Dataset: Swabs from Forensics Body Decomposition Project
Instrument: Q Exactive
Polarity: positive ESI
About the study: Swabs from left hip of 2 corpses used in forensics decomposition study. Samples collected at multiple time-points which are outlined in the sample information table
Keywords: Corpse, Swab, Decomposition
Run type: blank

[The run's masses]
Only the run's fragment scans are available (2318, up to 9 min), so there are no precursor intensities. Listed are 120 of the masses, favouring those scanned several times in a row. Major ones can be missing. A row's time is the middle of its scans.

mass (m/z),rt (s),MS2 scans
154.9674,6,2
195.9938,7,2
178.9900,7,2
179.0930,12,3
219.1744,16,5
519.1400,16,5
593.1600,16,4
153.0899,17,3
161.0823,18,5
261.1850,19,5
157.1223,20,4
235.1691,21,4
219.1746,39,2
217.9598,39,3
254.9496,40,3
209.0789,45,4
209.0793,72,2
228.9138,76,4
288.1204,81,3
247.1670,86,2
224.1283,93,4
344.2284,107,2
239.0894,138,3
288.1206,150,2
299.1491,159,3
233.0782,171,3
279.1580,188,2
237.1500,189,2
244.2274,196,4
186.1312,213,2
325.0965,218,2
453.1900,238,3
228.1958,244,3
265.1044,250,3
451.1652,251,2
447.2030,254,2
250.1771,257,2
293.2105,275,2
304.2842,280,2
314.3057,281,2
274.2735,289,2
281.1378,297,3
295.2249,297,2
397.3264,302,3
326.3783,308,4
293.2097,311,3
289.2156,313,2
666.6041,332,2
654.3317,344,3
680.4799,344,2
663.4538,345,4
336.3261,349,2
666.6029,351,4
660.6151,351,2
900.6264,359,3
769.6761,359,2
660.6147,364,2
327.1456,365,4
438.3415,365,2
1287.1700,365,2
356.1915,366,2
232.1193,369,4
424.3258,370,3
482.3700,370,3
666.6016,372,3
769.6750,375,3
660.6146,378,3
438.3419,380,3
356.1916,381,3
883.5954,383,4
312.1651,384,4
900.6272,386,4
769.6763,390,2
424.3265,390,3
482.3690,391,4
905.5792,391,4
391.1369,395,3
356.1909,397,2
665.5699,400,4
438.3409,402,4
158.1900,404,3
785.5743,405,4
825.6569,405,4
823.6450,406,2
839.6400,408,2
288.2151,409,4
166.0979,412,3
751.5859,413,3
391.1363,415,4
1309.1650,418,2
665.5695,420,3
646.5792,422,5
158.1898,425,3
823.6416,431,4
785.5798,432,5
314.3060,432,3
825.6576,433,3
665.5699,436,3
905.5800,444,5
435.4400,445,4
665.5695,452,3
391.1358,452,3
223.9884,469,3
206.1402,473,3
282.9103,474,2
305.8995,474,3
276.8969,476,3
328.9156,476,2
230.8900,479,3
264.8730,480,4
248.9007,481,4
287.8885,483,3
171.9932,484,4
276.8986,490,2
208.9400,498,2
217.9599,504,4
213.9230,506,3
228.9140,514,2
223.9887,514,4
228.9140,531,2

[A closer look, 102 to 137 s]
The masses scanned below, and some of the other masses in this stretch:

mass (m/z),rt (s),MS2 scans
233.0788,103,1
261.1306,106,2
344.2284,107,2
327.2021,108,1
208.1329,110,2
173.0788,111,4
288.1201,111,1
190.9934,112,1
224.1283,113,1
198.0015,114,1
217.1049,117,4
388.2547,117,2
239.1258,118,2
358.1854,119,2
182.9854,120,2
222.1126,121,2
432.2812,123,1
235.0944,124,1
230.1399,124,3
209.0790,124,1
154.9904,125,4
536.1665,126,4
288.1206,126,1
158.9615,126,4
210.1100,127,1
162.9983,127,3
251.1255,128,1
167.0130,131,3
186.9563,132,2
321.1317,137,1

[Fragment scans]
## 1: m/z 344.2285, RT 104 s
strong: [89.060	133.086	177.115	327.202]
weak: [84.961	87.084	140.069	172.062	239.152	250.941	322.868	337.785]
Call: Likely heptaethylene glycol, OCCOCCOCCOCCOCCOCCOCCO (C14H30O8, [M+NH4]+). (p = 0.80). Class: Organooxygen compounds.
Possible structures for C14H30O8 [M+NH4]+ (probability): heptaethylene glycol, OCCOCCOCCOCCOCCOCCOCCO 0.80; other 0.20
Assigned peaks: 89.060 = C4H9O2+ (piece *CCOCCO); 133.086 = C6H13O3+ (piece *CCOCCOCCO); 177.115 = C11H15NO+•; 327.202 = C14H31O8+ (loss of NH3)

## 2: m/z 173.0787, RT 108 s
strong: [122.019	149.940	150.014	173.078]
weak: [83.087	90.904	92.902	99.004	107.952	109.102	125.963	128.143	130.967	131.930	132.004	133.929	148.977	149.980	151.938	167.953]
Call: Best ion formula, uncertain: C6H14NaO4+. This spectrum alone may not be enough to confirm it. Some main peaks are unassigned, so the spectrum may be mixed.

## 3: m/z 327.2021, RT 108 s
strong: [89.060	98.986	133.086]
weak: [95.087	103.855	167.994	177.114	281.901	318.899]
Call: Appears at about the same time as scan 1, and together they fit one molecule, C14H30O8, as [M+NH4]+ there and [M+H]+ here. Likely heptaethylene glycol, OCCOCCOCCOCCOCCOCCOCCO (C14H30O8, [M+H]+). (p = 0.74). Class: Organooxygen compounds. A better scan would help confirm this.
Possible structures for C14H30O8 [M+H]+ (probability): heptaethylene glycol, OCCOCCOCCOCCOCCOCCOCCO 0.74; other 0.26
Assigned peaks: 89.060 = C4H9O2+ (piece *CCOCCO); 133.086 = C6H13O3+ (piece *CCOCCOCCO)

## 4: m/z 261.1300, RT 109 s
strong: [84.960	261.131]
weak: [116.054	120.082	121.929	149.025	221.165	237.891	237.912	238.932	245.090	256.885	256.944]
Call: Reads as inorganic or metal-containing ion. (p = 0.80)

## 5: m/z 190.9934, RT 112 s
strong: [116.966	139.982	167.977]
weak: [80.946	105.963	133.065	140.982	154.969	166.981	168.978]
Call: Reads as inorganic or metal-containing ion. (p = 0.80)

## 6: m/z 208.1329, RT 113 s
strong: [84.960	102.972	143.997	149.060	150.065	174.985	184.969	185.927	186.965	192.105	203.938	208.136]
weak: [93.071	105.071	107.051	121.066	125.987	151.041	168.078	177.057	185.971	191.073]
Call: Mass differences fit C3H9N to 149.060. Low-mass fragments fit 121.066 C8H9O+.

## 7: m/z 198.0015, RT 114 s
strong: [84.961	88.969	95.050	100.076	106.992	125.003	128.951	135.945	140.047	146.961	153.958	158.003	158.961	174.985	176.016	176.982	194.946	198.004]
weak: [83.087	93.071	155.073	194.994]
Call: Reads as calcium adduct ion (CaC7H10O2S+). (p = 0.71)

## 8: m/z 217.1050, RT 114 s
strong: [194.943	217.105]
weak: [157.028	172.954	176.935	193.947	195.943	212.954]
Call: Reads as inorganic or metal-containing ion. (p = 0.80)

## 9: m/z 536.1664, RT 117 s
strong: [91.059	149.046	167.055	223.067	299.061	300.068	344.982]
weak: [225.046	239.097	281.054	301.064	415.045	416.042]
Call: Reads as siloxane background ion. (p = 0.95)

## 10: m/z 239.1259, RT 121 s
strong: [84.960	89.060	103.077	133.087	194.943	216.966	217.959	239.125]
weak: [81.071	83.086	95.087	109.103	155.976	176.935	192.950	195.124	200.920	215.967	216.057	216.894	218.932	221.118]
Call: Low-mass fragments fit 89.060 C4H9O2+, 81.071 C6H9+. Often a marker: 89.060 (polyethylene glycol unit); isomers are possible.

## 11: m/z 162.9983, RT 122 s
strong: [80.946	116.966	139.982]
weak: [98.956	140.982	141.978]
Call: Reads as inorganic or metal-containing ion. (p = 0.80)

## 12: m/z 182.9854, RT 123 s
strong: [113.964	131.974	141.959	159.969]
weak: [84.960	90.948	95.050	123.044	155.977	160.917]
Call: Reads as inorganic or metal-containing ion. (p = 0.80)

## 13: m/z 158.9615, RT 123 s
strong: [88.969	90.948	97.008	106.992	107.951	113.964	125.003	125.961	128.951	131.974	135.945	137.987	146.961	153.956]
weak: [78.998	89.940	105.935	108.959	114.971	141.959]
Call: Reads as salt cluster ion. (p = 0.80)

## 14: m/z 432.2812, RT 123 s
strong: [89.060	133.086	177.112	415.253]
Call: Likely Nonaethylene glycol, OCCOCCOCCOCCOCCOCCOCCOCCOCCO (C18H38O10, [M+NH4]+). (p = 0.87).
Possible structures for C18H38O10 [M+NH4]+ (probability): Nonaethylene glycol, OCCOCCOCCOCCOCCOCCOCCOCCOCCO 0.87; other 0.13
Assigned peaks: 89.060 = C4H9O2+ (piece *CCOCCO); 133.086 = C6H13O3+ (piece *CCOCCOCCO); 177.112 = C8H17O4+ (piece *CCOCCOCCOCCO); 415.253 = C18H39O10+ (loss of NH3)

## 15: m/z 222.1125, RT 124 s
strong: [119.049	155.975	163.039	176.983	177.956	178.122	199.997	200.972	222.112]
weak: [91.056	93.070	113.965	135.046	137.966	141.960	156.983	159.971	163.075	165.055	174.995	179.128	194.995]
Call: Composition C12H16NO3+; not identified further.

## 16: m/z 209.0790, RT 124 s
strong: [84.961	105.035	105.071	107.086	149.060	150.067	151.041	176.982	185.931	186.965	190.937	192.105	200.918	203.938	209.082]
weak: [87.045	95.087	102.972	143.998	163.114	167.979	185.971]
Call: Low-mass fragments fit 107.086 C8H11+, 95.087 C7H11+, 87.045 C4H7O2+.

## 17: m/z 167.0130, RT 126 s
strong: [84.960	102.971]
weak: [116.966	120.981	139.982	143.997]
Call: Reads as inorganic or metal-containing ion. (p = 0.80)

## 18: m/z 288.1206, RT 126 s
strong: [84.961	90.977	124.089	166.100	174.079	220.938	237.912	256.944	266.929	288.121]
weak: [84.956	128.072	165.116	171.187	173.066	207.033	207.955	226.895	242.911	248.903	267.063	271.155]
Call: Low-mass fragments fit 128.072 C6H10NO2+.

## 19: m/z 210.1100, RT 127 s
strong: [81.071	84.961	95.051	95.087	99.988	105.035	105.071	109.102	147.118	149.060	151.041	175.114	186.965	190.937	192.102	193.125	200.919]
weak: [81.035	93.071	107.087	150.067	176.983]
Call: Low-mass fragments fit 147.118 C11H15+, 109.102 C8H13+.

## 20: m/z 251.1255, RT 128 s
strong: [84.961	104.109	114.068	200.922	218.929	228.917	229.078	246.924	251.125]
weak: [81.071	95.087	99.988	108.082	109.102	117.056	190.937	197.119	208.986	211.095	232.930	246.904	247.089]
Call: Low-mass fragments fit 109.102 C8H13+, 95.087 C7H11+, 81.071 C6H9+.

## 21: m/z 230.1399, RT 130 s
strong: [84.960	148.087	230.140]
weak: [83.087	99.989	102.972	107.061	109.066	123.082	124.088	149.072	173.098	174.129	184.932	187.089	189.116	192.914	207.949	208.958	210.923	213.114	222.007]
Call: Best ion formula, uncertain: C12H16N5+. This spectrum alone may not be enough to confirm it.

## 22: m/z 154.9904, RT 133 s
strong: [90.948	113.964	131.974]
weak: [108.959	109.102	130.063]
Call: Reads as iron adduct ion (FeC4H7N2O+). (p = 0.92)

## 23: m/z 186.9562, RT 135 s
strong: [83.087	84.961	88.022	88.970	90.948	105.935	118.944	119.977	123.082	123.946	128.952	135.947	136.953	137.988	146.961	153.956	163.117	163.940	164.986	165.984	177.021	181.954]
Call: Reads as inorganic or metal-containing ion. (p = 0.80)

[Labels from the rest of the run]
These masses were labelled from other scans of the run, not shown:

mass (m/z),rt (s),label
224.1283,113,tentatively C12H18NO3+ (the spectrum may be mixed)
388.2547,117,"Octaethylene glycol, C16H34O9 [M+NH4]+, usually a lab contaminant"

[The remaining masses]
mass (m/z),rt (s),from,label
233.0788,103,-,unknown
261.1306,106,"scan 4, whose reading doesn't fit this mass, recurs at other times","unknown (perhaps background, or a peak's tail)"
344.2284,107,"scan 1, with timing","probably [M+NH4]+ of the molecule that gives 327.2021 (likely heptaethylene glycol), usually a lab contaminant"
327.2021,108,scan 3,"likely heptaethylene glycol, C14H30O8 [M+H]+, usually a lab contaminant"
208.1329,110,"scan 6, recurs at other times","unknown (perhaps background, or a peak's tail)"
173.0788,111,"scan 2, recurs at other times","tentatively C6H14NaO4+ (the spectrum may be mixed) (perhaps background, or a peak's tail)"
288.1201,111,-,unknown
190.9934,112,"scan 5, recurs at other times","probably an inorganic or metal-containing ion (perhaps background, or a peak's tail)"
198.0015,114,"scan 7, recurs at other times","probably a calcium adduct ion (perhaps background, or a peak's tail)"
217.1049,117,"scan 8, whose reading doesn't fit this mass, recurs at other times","unknown (perhaps background, or a peak's tail)"
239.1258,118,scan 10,unknown
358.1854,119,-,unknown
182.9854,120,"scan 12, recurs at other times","probably an inorganic or metal-containing ion (perhaps background, or a peak's tail)"
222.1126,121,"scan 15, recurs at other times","probably C12H16NO3+ (perhaps background, or a peak's tail)"
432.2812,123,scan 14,"likely Nonaethylene glycol, C18H38O10 [M+NH4]+, usually a lab contaminant"
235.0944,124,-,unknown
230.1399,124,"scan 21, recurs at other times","tentatively C12H16N5+ (perhaps background, or a peak's tail)"
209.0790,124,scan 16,unknown
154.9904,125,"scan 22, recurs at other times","probably an iron adduct ion (perhaps background, or a peak's tail)"
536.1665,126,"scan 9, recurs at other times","probably a siloxane background ion (perhaps background, or a peak's tail)"
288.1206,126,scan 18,unknown
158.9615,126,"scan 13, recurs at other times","probably a salt cluster ion (perhaps background, or a peak's tail)"
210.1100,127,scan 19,unknown
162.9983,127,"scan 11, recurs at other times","probably an inorganic or metal-containing ion (perhaps background, or a peak's tail)"
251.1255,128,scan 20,unknown
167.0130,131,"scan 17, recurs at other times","probably an inorganic or metal-containing ion (perhaps background, or a peak's tail)"
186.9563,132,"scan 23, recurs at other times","probably an inorganic or metal-containing ion (perhaps background, or a peak's tail)"
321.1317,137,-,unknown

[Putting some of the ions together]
- At 108 s, 2 masses probably come from one molecule, likely heptaethylene glycol (C14H30O8), usually a lab contaminant: 327.2021 [M+H]+ and 344.2284 [M+NH4]+.